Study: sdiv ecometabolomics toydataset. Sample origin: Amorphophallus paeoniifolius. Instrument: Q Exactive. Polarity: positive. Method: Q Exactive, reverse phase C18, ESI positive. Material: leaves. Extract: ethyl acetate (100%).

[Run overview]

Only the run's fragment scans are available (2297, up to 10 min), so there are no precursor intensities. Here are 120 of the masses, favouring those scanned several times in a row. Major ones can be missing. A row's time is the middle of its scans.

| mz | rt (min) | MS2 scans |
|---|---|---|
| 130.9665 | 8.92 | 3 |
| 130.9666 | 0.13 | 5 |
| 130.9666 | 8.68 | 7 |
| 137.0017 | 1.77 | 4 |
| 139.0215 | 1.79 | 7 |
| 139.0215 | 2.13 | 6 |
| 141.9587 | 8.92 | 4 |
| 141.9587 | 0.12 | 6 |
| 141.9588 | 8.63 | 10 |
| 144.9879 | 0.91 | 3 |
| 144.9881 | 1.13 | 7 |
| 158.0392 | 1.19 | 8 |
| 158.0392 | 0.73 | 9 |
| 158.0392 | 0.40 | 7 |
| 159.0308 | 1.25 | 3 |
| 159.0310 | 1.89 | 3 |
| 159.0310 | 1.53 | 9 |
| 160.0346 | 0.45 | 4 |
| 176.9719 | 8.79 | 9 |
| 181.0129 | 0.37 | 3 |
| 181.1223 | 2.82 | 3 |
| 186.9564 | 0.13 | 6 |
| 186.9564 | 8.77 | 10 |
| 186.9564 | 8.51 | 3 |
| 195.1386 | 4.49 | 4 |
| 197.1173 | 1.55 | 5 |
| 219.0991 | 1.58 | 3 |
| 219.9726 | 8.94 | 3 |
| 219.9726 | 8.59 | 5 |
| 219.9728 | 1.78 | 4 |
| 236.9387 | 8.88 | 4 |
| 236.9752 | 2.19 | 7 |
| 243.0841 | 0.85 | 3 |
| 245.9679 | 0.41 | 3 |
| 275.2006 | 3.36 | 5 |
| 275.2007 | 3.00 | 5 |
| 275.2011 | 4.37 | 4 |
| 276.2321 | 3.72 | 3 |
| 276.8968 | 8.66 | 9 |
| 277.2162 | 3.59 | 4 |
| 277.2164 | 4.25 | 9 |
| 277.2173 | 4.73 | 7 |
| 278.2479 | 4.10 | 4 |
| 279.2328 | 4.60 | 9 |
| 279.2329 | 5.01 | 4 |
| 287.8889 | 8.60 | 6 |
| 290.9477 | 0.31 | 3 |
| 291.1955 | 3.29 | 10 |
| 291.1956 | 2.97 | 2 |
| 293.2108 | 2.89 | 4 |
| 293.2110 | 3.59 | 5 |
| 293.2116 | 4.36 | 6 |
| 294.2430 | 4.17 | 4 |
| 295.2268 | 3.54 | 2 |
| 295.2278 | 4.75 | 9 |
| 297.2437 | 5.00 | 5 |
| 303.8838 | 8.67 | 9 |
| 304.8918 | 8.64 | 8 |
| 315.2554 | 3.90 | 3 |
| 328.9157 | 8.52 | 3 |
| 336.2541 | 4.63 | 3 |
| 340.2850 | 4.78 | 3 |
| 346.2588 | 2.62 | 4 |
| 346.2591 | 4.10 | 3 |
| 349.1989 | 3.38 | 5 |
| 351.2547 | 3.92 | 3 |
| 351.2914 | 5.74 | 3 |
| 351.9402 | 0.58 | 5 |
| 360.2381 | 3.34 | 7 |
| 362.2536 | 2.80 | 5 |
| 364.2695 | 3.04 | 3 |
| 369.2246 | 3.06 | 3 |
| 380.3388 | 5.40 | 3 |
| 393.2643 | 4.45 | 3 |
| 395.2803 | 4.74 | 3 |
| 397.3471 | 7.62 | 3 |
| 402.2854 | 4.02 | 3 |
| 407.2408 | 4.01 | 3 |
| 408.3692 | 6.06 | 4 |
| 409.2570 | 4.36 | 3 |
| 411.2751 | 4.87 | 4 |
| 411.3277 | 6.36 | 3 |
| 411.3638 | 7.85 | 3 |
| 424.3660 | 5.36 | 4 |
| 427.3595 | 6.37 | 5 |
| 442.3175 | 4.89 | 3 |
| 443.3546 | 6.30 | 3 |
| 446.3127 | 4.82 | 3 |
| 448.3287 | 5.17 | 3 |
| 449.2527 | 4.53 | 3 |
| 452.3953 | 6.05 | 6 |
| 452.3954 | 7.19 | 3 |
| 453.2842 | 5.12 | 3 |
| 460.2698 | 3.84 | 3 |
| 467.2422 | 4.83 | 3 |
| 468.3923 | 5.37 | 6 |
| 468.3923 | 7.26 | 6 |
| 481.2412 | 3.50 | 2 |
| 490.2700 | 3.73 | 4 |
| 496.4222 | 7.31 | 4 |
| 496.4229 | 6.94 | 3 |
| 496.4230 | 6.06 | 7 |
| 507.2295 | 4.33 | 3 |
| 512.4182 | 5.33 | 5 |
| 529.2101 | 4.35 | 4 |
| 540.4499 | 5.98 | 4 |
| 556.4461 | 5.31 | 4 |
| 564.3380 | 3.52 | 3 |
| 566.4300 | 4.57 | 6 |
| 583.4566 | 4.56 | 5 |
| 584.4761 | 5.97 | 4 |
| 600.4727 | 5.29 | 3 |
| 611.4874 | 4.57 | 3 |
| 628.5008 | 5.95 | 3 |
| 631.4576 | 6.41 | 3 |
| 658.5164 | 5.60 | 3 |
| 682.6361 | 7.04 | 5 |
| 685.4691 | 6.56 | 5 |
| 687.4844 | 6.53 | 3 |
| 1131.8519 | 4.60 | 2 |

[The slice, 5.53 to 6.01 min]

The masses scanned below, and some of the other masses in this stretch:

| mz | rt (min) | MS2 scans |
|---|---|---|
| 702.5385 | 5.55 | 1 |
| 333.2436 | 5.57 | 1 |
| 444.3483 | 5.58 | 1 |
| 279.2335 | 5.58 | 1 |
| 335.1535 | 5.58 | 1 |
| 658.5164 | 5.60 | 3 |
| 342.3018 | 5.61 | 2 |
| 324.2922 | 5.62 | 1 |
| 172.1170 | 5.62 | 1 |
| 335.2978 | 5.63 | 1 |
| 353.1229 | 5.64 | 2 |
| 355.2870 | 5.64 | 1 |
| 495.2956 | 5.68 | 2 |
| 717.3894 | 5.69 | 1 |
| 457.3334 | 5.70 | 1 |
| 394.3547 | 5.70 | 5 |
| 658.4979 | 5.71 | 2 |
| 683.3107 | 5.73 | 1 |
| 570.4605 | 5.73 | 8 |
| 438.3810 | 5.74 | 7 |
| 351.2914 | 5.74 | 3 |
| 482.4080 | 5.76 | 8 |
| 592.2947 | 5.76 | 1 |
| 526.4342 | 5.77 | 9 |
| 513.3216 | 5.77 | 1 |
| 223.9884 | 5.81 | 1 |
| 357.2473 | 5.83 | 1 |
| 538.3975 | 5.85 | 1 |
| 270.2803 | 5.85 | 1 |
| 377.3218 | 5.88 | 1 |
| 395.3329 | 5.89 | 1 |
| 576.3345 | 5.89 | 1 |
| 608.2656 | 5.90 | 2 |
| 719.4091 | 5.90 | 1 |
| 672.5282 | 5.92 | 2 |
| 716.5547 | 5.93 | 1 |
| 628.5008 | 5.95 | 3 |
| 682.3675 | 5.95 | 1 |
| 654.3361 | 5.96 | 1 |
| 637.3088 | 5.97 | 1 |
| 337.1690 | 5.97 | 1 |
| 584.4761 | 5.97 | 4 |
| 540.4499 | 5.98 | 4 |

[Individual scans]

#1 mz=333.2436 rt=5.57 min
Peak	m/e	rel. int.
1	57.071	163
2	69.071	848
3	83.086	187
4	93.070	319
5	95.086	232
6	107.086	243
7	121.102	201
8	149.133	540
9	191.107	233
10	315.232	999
The ion is C21H33O3+. Class: Prenol lipids.
Annotated peaks:
- m/z 57.071 C4H9+
- m/z 69.071 C5H9+
- m/z 83.086 C6H11+
- m/z 93.070 C7H9+
- m/z 95.086 C7H11+
- m/z 107.086 C8H11+
- m/z 121.102 C9H13+
- m/z 149.133 C11H17+ (loss of C10H16O3)
- m/z 191.107 C12H15O2+ (loss of C9H18O)
- m/z 315.232 C21H31O2+ (loss of H2O)

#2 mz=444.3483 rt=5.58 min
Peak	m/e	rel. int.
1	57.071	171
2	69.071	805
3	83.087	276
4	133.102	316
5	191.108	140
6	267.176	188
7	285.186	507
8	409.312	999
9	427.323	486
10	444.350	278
The ion is C28H46NO3+.
Annotated peaks:
- m/z 57.071 C4H9+
- m/z 69.071 C5H9+
- m/z 83.087 C6H11+
- m/z 133.102 C10H13+
- m/z 191.108 C12H15O2+
- m/z 285.186 C19H25O2+ (loss of C9H21NO)
- m/z 409.312 C28H41O2+ (loss of H2O + NH3)
- m/z 427.323 C28H43O3+ (loss of NH3)
- m/z 444.350 C28H46NO3+ precursor

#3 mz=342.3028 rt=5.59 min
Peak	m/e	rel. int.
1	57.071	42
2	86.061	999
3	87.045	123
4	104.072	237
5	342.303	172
GABA-C16:0, C20H39NO3, [M+H]+, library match (level 2). SMILES CCCCCCCCCCCCCCCC(=O)NCCCC(=O)O Ambiguous: N-Stearoylglycine fits too.
Annotated peaks:
- m/z 57.071 C4H9+
- m/z 86.061 C4H8NO+
- m/z 87.045 C4H7O2+
- m/z 104.072 C4H10NO2+
- m/z 342.303 C20H40NO3+ precursor

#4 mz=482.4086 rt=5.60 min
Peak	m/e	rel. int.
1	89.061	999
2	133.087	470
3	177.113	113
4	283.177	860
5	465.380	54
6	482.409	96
C25H56NO7+; most likely C25H52O7 as [M+NH4]+. No structure assigned.
Ranked candidates for C25H52O7 [M+NH4]+:
- CCCCCCCCCCCCCOCCOCCOCCOCCOCCOCCO 0.28
- CCCCCCCCCCCC(C)OCCOCCOCCOCCOCCOCCO (in silico) 0.06
- not listed 0.66
Annotated peaks:
- m/z 283.177 C12H27O7+ (loss of C13H29N)
- m/z 465.380 C25H53O7+ (loss of NH3)
- m/z 482.409 C25H56NO7+ precursor

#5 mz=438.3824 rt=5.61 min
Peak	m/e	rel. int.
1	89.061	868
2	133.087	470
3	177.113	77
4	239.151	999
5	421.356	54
C23H52NO6+; most likely C23H48O6 as [M+NH4]+. No structure assigned. Class: Organooxygen compounds. This scan alone may not settle the call.
Annotated peaks:
- m/z 239.151 C10H23O6+ (loss of C13H29N)
- m/z 421.356 C23H49O6+ (loss of NH3)

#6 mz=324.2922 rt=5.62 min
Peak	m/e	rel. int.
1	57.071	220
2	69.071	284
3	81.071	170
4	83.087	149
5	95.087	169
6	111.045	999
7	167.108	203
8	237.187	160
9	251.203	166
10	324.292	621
C20H38NO2+; most likely C20H34O2 as [M+NH4]+. No structure assigned.
Annotated peaks:
- m/z 57.071 C4H9+
- m/z 69.071 C5H9+
- m/z 81.071 C6H9+
- m/z 83.087 C6H11+
- m/z 95.087 C7H11+
- m/z 111.045 C6H7O2+
- m/z 167.108 C10H15O2+ (loss of C10H23N)
- m/z 237.187 C15H25O2+ (loss of C5H13N)
- m/z 251.203 C16H27O2+ (loss of C4H11N)
- m/z 324.292 C20H38NO2+ precursor

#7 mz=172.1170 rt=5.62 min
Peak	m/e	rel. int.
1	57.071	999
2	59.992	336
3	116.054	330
C9H18NS+; most likely C9H17NS as [M+H]+. No structure assigned.
Ranked candidates for C9H17NS [M+H]+:
- 1-isothiocyanato-2,4,4-trimethylpentane, CC(CN=C=S)CC(C)(C)C 0.15
- CC(C)CCCCCN=C=S (in silico) 0.07
- 1-isothiocyanatooctane, CCCCCCCCN=C=S 0.05
- not listed 0.73
Annotated peaks:
- m/z 57.071 C4H9+ (loss of C5H9NS)
- m/z 59.992 CH2NS+ (loss of C8H16)
- m/z 116.054 C5H10NS+ (loss of C4H8)

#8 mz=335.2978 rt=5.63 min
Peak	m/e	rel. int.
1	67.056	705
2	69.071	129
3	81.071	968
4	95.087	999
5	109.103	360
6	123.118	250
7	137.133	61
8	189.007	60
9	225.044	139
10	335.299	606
The ion is C22H39O2+.
Annotated peaks:
- m/z 67.056 C5H7+
- m/z 69.071 C5H9+
- m/z 81.071 C6H9+
- m/z 95.087 C7H11+
- m/z 109.103 C8H13+
- m/z 123.118 C9H15+
- m/z 137.133 C10H17+ (loss of C12H22O2)
- m/z 335.299 C22H39O2+ precursor

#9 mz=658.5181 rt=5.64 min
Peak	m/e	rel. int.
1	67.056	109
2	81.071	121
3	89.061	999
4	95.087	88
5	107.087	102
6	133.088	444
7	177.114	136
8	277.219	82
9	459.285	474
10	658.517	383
C33H72NO11+; most likely C33H68O11 as [M+NH4]+. No structure assigned.
Ranked candidates for C33H68O11 [M+NH4]+:
- C13-Alcohol-10-ethoxylate, CCCCCCCCCCCCCOCCOCCOCCOCCOCCOCCOCCOCCOCCOCCO 0.22
- CCCCCCCCCCCC(C)OCCOCCOCCOCCOCCOCCOCCOCCOCCOCCO 0.20
- CC(C)CCCCCCCCCCOCCOCCOCCOCCOCCOCCOCCOCCOCCOCCO 0.05
- not listed 0.53
Annotated peaks:
- m/z 67.056 C5H7+
- m/z 81.071 C6H9+
- m/z 89.061 C4H9O2+
- m/z 95.087 C7H11+
- m/z 107.087 C8H11+
- m/z 133.088 C6H13O3+
- m/z 177.114 C8H17O4+
- m/z 277.219 C18H29O2+
- m/z 459.285 C20H43O11+ (loss of C13H29N)
- m/z 658.517 C33H72NO11+ precursor

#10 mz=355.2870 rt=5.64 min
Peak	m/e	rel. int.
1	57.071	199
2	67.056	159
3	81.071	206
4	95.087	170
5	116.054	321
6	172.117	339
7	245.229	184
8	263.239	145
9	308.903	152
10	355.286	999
Best ion formula, uncertain: C21H39O4+. This scan alone may not settle the call.
Annotated peaks:
- m/z 57.071 C4H9+
- m/z 67.056 C5H7+
- m/z 81.071 C6H9+
- m/z 95.087 C7H11+
- m/z 245.229 C18H29+
- m/z 263.239 C18H31O+ (loss of C3H8O3)
- m/z 355.286 C21H39O4+ precursor

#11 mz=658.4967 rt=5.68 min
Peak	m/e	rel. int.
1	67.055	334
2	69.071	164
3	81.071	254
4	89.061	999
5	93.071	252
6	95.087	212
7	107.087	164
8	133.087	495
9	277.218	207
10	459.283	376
Low-mass fragments fit 107.087 C8H11+, 95.087 C7H11+, 93.071 C7H9+, 89.061 C4H9O2+, 81.071 C6H9+, 69.071 C5H9+, 67.055 C5H7+. Often a marker: 89.061 (polyethylene glycol unit); isomers are possible. No confident formula. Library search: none.

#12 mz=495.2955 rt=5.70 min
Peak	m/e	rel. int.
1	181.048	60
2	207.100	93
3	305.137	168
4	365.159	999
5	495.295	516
Tentative formulas, best first: C25H44NaO8+, score 0.18; C22H43N2O10+, score 0.15. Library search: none.

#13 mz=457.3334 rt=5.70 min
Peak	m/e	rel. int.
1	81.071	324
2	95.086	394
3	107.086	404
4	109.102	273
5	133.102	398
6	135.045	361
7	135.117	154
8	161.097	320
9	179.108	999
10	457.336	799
The ion is C29H45O4+.
Annotated peaks:
- m/z 81.071 C6H9+
- m/z 95.086 C7H11+
- m/z 107.086 C8H11+
- m/z 109.102 C8H13+
- m/z 133.102 C10H13+
- m/z 135.045 C8H7O2+
- m/z 135.117 C10H15+
- m/z 161.097 C11H13O+
- m/z 179.108 C11H15O2+
- m/z 457.336 C29H45O4+ precursor

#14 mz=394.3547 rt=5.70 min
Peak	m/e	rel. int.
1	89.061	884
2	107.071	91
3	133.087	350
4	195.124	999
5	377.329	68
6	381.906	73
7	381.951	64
C21H48NO5+; most likely C21H44O5 as [M+NH4]+. No structure assigned.
Ranked candidates for C21H44O5 [M+NH4]+:
- 2-[2-[2-(2-tridecoxyethoxy)ethoxy]ethoxy]ethanol, CCCCCCCCCCCCCOCCOCCOCCOCCO 0.09
- 2-[2-[2-(2-tridecan-7-yloxyethoxy)ethoxy]ethoxy]ethanol, CCCCCCC(CCCCCC)OCCOCCOCCOCCO 0.06
- CCCCCCCCCCCC(C)OCCOCCOCCOCCO (in silico) 0.04
- not listed 0.81
Annotated peaks:
- m/z 107.071 C4H11O3+
- m/z 195.124 C8H19O5+ (loss of C13H29N)
- m/z 377.329 C21H45O5+ (loss of NH3)

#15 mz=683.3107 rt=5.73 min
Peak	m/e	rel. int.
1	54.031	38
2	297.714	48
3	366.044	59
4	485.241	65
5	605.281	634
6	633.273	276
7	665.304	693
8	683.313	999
Losses from the precursor: H2O to 665.304. Tentative formulas, best first: C37H47O12+, score 0.16. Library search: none.

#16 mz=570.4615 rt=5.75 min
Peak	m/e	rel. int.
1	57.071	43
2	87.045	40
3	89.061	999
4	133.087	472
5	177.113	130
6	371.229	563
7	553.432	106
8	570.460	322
C29H64NO9+; most likely C29H60O9 as [M+NH4]+. No structure assigned.
Ranked candidates for C29H60O9 [M+NH4]+:
- CCCCCCCCCCCC(C)OCCOCCOCCOCCOCCOCCOCCOCCO 0.26
- CCCCCCCCCCCCCOCCOCCOCCOCCOCCOCCOCCOCCO 0.14
- CCCCCCCCCCC(CC)OCCOCCOCCOCCOCCOCCOCCOCCO (in silico) 0.04
- CCCCCCC(CCCCCC)OCCOCCOCCOCCOCCOCCOCCOCCO (in silico) 0.03
- not listed 0.53
Annotated peaks:
- m/z 57.071 C4H9+
- m/z 87.045 C4H7O2+
- m/z 89.061 C4H9O2+
- m/z 133.087 C6H13O3+
- m/z 177.113 C8H17O4+
- m/z 371.229 C16H35O9+ (loss of C13H29N)
- m/z 553.432 C29H61O9+ (loss of NH3)
- m/z 570.460 C29H64NO9+ precursor

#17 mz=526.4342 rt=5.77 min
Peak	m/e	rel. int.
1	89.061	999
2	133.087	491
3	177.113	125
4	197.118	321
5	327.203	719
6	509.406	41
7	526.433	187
C27H60NO8+; most likely C27H56O8 as [M+NH4]+. No structure assigned. Class: Organooxygen compounds.
Ranked candidates for C27H56O8 [M+NH4]+:
- CCCCCCCCCCCCCOCCOCCOCCOCCOCCOCCOCCO 0.19
- CCCCCCCCCCCC(C)OCCOCCOCCOCCOCCOCCOCCO (in silico) 0.10
- not listed 0.71
Annotated peaks:
- m/z 197.118 C11H17O3+
- m/z 327.203 C14H31O8+ (loss of C13H29N)
- m/z 509.406 C27H57O8+ (loss of NH3)
- m/z 526.433 C27H60NO8+ precursor

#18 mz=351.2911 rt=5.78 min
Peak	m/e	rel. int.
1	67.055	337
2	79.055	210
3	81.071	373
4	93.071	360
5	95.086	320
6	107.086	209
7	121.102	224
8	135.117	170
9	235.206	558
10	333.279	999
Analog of FA 18:3;O; mass difference +56.0626, +C4H8. That gives C22H38O3 ([M+H]+). Likely change: C4H8 more (longer chain). The formula is firmer than the structure.
Annotated peaks:
- m/z 67.055 C5H7+
- m/z 79.055 C6H7+
- m/z 81.071 C6H9+
- m/z 93.071 C7H9+
- m/z 95.086 C7H11+
- m/z 107.086 C8H11+
- m/z 121.102 C9H13+
- m/z 135.117 C10H15+
- m/z 235.206 C16H27O+ (loss of C6H12O2)
- m/z 333.279 C22H37O2+ (loss of H2O)

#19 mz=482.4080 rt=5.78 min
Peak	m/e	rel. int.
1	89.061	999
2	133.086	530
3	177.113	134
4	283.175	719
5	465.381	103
C25H56NO7+; most likely C25H52O7 as [M+NH4]+. No structure assigned.
Ranked candidates for C25H52O7 [M+NH4]+:
- CCCCCCCCCCCCCOCCOCCOCCOCCOCCOCCO 0.28
- CCCCCCCCCCCC(C)OCCOCCOCCOCCOCCOCCO (in silico) 0.06
- not listed 0.66
Annotated peaks:
- m/z 283.175 C12H27O7+ (loss of C13H29N)
- m/z 465.381 C25H53O7+ (loss of NH3)

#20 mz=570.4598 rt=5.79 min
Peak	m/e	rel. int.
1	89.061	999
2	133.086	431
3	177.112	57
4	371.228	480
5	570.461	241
C29H64NO9+; most likely C29H60O9 as [M+NH4]+. No structure assigned. Class: Organooxygen compounds.
Ranked candidates for C29H60O9 [M+NH4]+:
- CCCCCCCCCCCC(C)OCCOCCOCCOCCOCCOCCOCCOCCO 0.26
- CCCCCCCCCCCCCOCCOCCOCCOCCOCCOCCOCCOCCO 0.14
- CCCCCCCCCCC(CC)OCCOCCOCCOCCOCCOCCOCCOCCO (in silico) 0.04
- CCCCCCC(CCCCCC)OCCOCCOCCOCCOCCOCCOCCOCCO (in silico) 0.03
- not listed 0.53
Annotated peaks:
- m/z 89.061 C4H9O2+
- m/z 133.086 C6H13O3+
- m/z 177.112 C8H17O4+
- m/z 371.228 C16H35O9+ (loss of C13H29N)
- m/z 570.461 C29H64NO9+ precursor

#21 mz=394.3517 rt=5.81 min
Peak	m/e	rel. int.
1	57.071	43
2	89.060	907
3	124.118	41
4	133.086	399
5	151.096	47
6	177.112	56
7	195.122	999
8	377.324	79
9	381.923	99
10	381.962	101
C21H48NO5+; most likely C21H44O5 as [M+NH4]+. No structure assigned.
Ranked candidates for C21H44O5 [M+NH4]+:
- 2-[2-[2-(2-tridecoxyethoxy)ethoxy]ethoxy]ethanol, CCCCCCCCCCCCCOCCOCCOCCOCCO 0.09
- 2-[2-[2-(2-tridecan-7-yloxyethoxy)ethoxy]ethoxy]ethanol, CCCCCCC(CCCCCC)OCCOCCOCCOCCO 0.06
- CCCCCCCCCCCC(C)OCCOCCOCCOCCO (in silico) 0.04
- not listed 0.81
Annotated peaks:
- m/z 57.071 C4H9+
- m/z 151.096 C6H15O4+
- m/z 195.122 C8H19O5+ (loss of C13H29N)
- m/z 377.324 C21H45O5+ (loss of NH3)

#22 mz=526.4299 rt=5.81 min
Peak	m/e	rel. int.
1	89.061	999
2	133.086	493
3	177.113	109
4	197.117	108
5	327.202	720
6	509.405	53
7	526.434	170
C27H60NO8+; most likely C27H56O8 as [M+NH4]+. No structure assigned.
Ranked candidates for C27H56O8 [M+NH4]+:
- CCCCCCCCCCCCCOCCOCCOCCOCCOCCOCCOCCO 0.19
- CCCCCCCCCCCC(C)OCCOCCOCCOCCOCCOCCOCCO (in silico) 0.10
- not listed 0.71
Annotated peaks:
- m/z 197.117 C11H17O3+
- m/z 327.202 C14H31O8+ (loss of C13H29N)
- m/z 509.405 C27H57O8+ (loss of NH3)
- m/z 526.434 C27H60NO8+ precursor

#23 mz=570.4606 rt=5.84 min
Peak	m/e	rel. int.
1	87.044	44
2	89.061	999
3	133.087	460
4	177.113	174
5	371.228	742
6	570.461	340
C29H64NO9+; most likely C29H60O9 as [M+NH4]+. No structure assigned.
Ranked candidates for C29H60O9 [M+NH4]+:
- CCCCCCCCCCCC(C)OCCOCCOCCOCCOCCOCCOCCOCCO 0.26
- CCCCCCCCCCCCCOCCOCCOCCOCCOCCOCCOCCOCCO 0.14
- CCCCCCCCCCC(CC)OCCOCCOCCOCCOCCOCCOCCOCCO (in silico) 0.04
- CCCCCCC(CCCCCC)OCCOCCOCCOCCOCCOCCOCCOCCO (in silico) 0.03
- not listed 0.53
Annotated peaks:
- m/z 87.044 C4H7O2+
- m/z 89.061 C4H9O2+
- m/z 133.087 C6H13O3+
- m/z 177.113 C8H17O4+
- m/z 371.228 C16H35O9+ (loss of C13H29N)
- m/z 570.461 C29H64NO9+ precursor

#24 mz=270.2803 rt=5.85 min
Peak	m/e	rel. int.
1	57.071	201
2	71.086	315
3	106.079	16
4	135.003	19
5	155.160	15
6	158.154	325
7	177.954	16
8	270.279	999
C17H36NO+; most likely C17H35NO as [M+H]+. No structure assigned.
Ranked candidates for C17H35NO [M+H]+:
- N,N-bis(2-ethylhexyl)formamide, CCCCC(CC)CN(C=O)CC(CC)CCCC 0.28
- N,N-dioctylformamide, CCCCCCCCN(C=O)CCCCCCCC 0.06
- N-octylnonanamide, CCCCCCCCNC(=O)CCCCCCCC 0.04
- not listed 0.62
Annotated peaks:
- m/z 57.071 C4H9+
- m/z 71.086 C5H11+ (loss of C12H25NO)
- m/z 158.154 C9H20NO+ (loss of C8H16)
- m/z 270.279 C17H36NO+ precursor

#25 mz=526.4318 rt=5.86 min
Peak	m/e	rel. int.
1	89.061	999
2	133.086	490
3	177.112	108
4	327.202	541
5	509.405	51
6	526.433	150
C27H60NO8+; most likely C27H56O8 as [M+NH4]+. No structure assigned. Class: Organooxygen compounds.
Ranked candidates for C27H56O8 [M+NH4]+:
- CCCCCCCCCCCCCOCCOCCOCCOCCOCCOCCOCCO 0.19
- CCCCCCCCCCCC(C)OCCOCCOCCOCCOCCOCCOCCO (in silico) 0.10
- not listed 0.71
Annotated peaks:
- m/z 327.202 C14H31O8+ (loss of C13H29N)
- m/z 509.405 C27H57O8+ (loss of NH3)
- m/z 526.433 C27H60NO8+ precursor

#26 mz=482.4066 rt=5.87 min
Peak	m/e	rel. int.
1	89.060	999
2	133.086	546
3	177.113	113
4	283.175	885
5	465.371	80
C25H56NO7+; most likely C25H52O7 as [M+NH4]+. No structure assigned.
Ranked candidates for C25H52O7 [M+NH4]+:
- CCCCCCCCCCCCCOCCOCCOCCOCCOCCOCCO 0.28
- CCCCCCCCCCCC(C)OCCOCCOCCOCCOCCOCCO (in silico) 0.06
- not listed 0.66
Annotated peaks:
- m/z 283.175 C12H27O7+ (loss of C13H29N)

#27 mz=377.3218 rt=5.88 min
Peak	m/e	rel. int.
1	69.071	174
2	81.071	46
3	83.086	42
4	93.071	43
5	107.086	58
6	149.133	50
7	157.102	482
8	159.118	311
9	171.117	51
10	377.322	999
The ion is C28H41+.
Ranked candidates for C28H44O2 [M+H-2H2O]+:
- CC1=C(C=CC2=CCCC3(C)C2CCC3C(C)C=CC(C)C(C)C)CC(O)CC1O 0.06
- CC(C)C(C)C=CC(C)C1CCC2C3=C(CCC21C)C1(C)CCC(O)CC1(O)C=C3 (in silico) 0.05
- not listed 0.89
Annotated peaks:
- m/z 69.071 C5H9+
- m/z 81.071 C6H9+
- m/z 83.086 C6H11+
- m/z 93.071 C7H9+
- m/z 107.086 C8H11+
- m/z 149.133 C11H17+
- m/z 157.102 C12H13+
- m/z 159.118 C12H15+
- m/z 171.117 C13H15+
- m/z 377.322 C28H41+ precursor

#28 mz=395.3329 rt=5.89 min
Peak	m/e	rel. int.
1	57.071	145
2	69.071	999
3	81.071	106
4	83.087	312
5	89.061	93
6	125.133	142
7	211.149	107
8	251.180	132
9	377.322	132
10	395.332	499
C28H43O+; most likely C28H42O as [M+H]+. No structure assigned. Class: Steroids and steroid derivatives.
Ranked candidates:
- CC(C)C(C)C=CC(C)C1CC=C2C3=C(CCC21C)C1(C)CCC(O)CC1=CC3 as [M+H]+ 0.18
- Cerevisterol, CC(C)C(C)C=CC(C)C1CCC2C3=CC(O)C4(O)CC(O)CCC4(C)C3CCC21C as [M+H-2H2O]+ 0.14
- not listed 0.68
Annotated peaks:
- m/z 57.071 C4H9+
- m/z 69.071 C5H9+
- m/z 81.071 C6H9+
- m/z 83.087 C6H11+
- m/z 125.133 C9H17+
- m/z 211.149 C16H19+ (loss of C12H24O)
- m/z 251.180 C19H23+ (loss of C9H20O)
- m/z 377.322 C28H41+ (loss of H2O)
- m/z 395.332 C28H43O+ precursor

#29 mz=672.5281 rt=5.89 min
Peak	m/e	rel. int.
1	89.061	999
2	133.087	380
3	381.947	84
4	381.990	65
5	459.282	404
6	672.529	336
C34H74NO11+; most likely C34H70O11 as [M+NH4]+. No structure assigned. Class: Organooxygen compounds.
Ranked candidates for C34H70O11 [M+NH4]+:
- CCCCCCCCCCCCCCOCCOCCOCCOCCOCCOCCOCCOCCOCCOCCO 0.28
- CCCCCCCCCCCCC(C)OCCOCCOCCOCCOCCOCCOCCOCCOCCOCCO (in silico) 0.05
- not listed 0.67
Annotated peaks:
- m/z 89.061 C4H9O2+
- m/z 133.087 C6H13O3+
- m/z 459.282 C20H43O11+
- m/z 672.529 C34H74NO11+ precursor

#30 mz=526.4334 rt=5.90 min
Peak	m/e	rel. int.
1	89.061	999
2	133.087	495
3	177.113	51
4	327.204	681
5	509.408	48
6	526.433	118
C27H60NO8+; most likely C27H56O8 as [M+NH4]+. No structure assigned. Class: Organooxygen compounds.
Ranked candidates for C27H56O8 [M+NH4]+:
- CCCCCCCCCCCCCOCCOCCOCCOCCOCCOCCOCCO 0.19
- CCCCCCCCCCCC(C)OCCOCCOCCOCCOCCOCCOCCO (in silico) 0.10
- not listed 0.71
Annotated peaks:
- m/z 327.204 C14H31O8+ (loss of C13H29N)
- m/z 509.408 C27H57O8+ (loss of NH3)
- m/z 526.433 C27H60NO8+ precursor

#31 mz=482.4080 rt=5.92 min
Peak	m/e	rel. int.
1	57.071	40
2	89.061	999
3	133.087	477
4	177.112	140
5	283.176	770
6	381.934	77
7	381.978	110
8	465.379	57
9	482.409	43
C25H56NO7+; most likely C25H52O7 as [M+NH4]+. No structure assigned.
Ranked candidates for C25H52O7 [M+NH4]+:
- CCCCCCCCCCCCCOCCOCCOCCOCCOCCOCCO 0.28
- CCCCCCCCCCCC(C)OCCOCCOCCOCCOCCOCCO (in silico) 0.06
- not listed 0.66
Annotated peaks:
- m/z 57.071 C4H9+
- m/z 283.176 C12H27O7+ (loss of C13H29N)
- m/z 465.379 C25H53O7+ (loss of NH3)
- m/z 482.409 C25H56NO7+ precursor

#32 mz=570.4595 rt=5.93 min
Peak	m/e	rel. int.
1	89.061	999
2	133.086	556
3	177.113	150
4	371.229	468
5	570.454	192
C29H64NO9+; most likely C29H60O9 as [M+NH4]+. No structure assigned. Class: Organooxygen compounds.
Ranked candidates for C29H60O9 [M+NH4]+:
- CCCCCCCCCCCC(C)OCCOCCOCCOCCOCCOCCOCCOCCO 0.26
- CCCCCCCCCCCCCOCCOCCOCCOCCOCCOCCOCCOCCO 0.14
- CCCCCCCCCCC(CC)OCCOCCOCCOCCOCCOCCOCCOCCO (in silico) 0.04
- CCCCCCC(CCCCCC)OCCOCCOCCOCCOCCOCCOCCOCCO (in silico) 0.03
- not listed 0.53
Annotated peaks:
- m/z 89.061 C4H9O2+
- m/z 133.086 C6H13O3+
- m/z 177.113 C8H17O4+
- m/z 371.229 C16H35O9+ (loss of C13H29N)
- m/z 570.454 C29H64NO9+ precursor

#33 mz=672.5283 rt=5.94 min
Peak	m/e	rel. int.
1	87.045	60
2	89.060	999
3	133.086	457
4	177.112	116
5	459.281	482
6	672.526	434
C34H74NO11+; most likely C34H70O11 as [M+NH4]+. No structure assigned.
Ranked candidates for C34H70O11 [M+NH4]+:
- CCCCCCCCCCCCCCOCCOCCOCCOCCOCCOCCOCCOCCOCCOCCO 0.28
- CCCCCCCCCCCCC(C)OCCOCCOCCOCCOCCOCCOCCOCCOCCOCCO (in silico) 0.05
- not listed 0.67
Annotated peaks:
- m/z 87.045 C4H7O2+
- m/z 89.060 C4H9O2+
- m/z 133.086 C6H13O3+
- m/z 177.112 C8H17O4+
- m/z 459.281 C20H43O11+
- m/z 672.526 C34H74NO11+ precursor

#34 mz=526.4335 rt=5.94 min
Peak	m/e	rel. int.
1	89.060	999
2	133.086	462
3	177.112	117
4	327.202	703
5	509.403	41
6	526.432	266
C27H60NO8+; most likely C27H56O8 as [M+NH4]+. No structure assigned.
Ranked candidates for C27H56O8 [M+NH4]+:
- CCCCCCCCCCCCCOCCOCCOCCOCCOCCOCCOCCO 0.19
- CCCCCCCCCCCC(C)OCCOCCOCCOCCOCCOCCOCCO (in silico) 0.10
- not listed 0.71
Annotated peaks:
- m/z 327.202 C14H31O8+ (loss of C13H29N)
- m/z 509.403 C27H57O8+ (loss of NH3)
- m/z 526.432 C27H60NO8+ precursor

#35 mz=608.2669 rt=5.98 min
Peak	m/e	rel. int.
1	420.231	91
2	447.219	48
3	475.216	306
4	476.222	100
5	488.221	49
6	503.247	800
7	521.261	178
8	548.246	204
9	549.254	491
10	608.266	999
Losses from the precursor: C2H4O2 to 548.246, C5H8O4 to 476.222. No confident formula. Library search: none.

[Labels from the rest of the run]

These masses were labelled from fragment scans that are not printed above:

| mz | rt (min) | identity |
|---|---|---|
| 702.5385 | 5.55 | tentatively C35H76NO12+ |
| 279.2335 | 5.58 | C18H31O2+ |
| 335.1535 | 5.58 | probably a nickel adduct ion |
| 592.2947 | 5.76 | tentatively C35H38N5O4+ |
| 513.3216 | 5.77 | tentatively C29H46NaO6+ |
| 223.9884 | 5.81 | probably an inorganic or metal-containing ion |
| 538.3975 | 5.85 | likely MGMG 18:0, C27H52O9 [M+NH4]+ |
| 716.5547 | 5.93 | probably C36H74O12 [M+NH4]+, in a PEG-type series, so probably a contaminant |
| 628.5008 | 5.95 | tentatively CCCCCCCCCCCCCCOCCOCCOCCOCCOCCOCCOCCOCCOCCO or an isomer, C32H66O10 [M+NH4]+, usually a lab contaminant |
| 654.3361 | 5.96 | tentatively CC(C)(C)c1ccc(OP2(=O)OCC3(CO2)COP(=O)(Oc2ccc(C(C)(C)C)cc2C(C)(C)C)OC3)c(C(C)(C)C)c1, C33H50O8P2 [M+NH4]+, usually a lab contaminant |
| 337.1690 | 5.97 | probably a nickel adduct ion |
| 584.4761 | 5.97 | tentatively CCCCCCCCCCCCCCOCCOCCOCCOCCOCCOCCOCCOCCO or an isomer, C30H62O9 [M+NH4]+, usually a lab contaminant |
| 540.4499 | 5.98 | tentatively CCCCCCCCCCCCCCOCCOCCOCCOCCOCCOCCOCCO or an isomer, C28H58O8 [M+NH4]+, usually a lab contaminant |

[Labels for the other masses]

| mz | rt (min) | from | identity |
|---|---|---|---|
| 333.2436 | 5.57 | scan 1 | C21H33O3+ |
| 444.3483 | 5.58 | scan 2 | C28H46NO3+ |
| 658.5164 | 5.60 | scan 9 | probably C33H68O11 [M+NH4]+ |
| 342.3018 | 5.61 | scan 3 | putatively GABA-C16:0 or an isomer, C20H39NO3 [M+H]+ |
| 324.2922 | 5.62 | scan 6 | probably C20H34O2 [M+NH4]+ |
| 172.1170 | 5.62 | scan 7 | probably C9H17NS [M+H]+ |
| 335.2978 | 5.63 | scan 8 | C22H39O2+ |
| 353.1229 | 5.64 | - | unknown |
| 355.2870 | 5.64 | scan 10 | tentatively C21H39O4+ |
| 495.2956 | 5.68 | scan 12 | unknown |
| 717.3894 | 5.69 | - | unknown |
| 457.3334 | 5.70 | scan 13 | C29H45O4+ |
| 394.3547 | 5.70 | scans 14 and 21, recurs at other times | probably C21H44O5 [M+NH4]+ (perhaps background, or a peak's tail) |
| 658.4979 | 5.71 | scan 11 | unknown |
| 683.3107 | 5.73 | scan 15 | unknown |
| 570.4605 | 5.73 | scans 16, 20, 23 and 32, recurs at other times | probably C29H60O9 [M+NH4]+ (perhaps background, or a peak's tail) |
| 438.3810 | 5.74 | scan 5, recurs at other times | probably C23H48O6 [M+NH4]+ (perhaps background, or a peak's tail) |
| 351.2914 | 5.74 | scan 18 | probably C22H38O3 [M+H]+ |
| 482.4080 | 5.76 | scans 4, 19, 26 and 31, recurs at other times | probably C25H52O7 [M+NH4]+ (perhaps background, or a peak's tail) |
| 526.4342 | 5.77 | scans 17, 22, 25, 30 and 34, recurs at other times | probably C27H56O8 [M+NH4]+ (perhaps background, or a peak's tail) |
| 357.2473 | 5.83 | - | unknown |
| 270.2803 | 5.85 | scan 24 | probably C17H35NO [M+H]+ |
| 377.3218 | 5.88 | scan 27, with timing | probably [M+H-H2O]+ of the molecule that gives 395.3329 (C28H42O) |
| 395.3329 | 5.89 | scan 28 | probably C28H42O [M+H]+ |
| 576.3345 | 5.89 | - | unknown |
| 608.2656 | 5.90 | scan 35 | unknown |
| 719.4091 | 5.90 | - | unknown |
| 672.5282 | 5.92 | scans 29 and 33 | probably C34H70O11 [M+NH4]+, in a PEG-type series, so probably a contaminant |
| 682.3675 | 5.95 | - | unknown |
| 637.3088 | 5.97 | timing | probably [M+H]+ of the molecule that gives 654.3361 (C33H50O8P2), usually a lab contaminant |

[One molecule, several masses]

- At 5.89 min, 2 masses probably come from one molecule, C28H42O: 395.3329 [M+H]+ and 377.3218 [M+H-H2O]+.
- At 5.96 min, 2 masses probably come from one molecule, tentatively CC(C)(C)c1ccc(OP2(=O)OCC3(CO2)COP(=O)(Oc2ccc(C(C)(C)C)cc2C(C)(C)C)OC3)c(C(C)(C)C)c1 (C33H50O8P2), usually a lab contaminant: 654.3361 [M+NH4]+ and 637.3088 [M+H]+.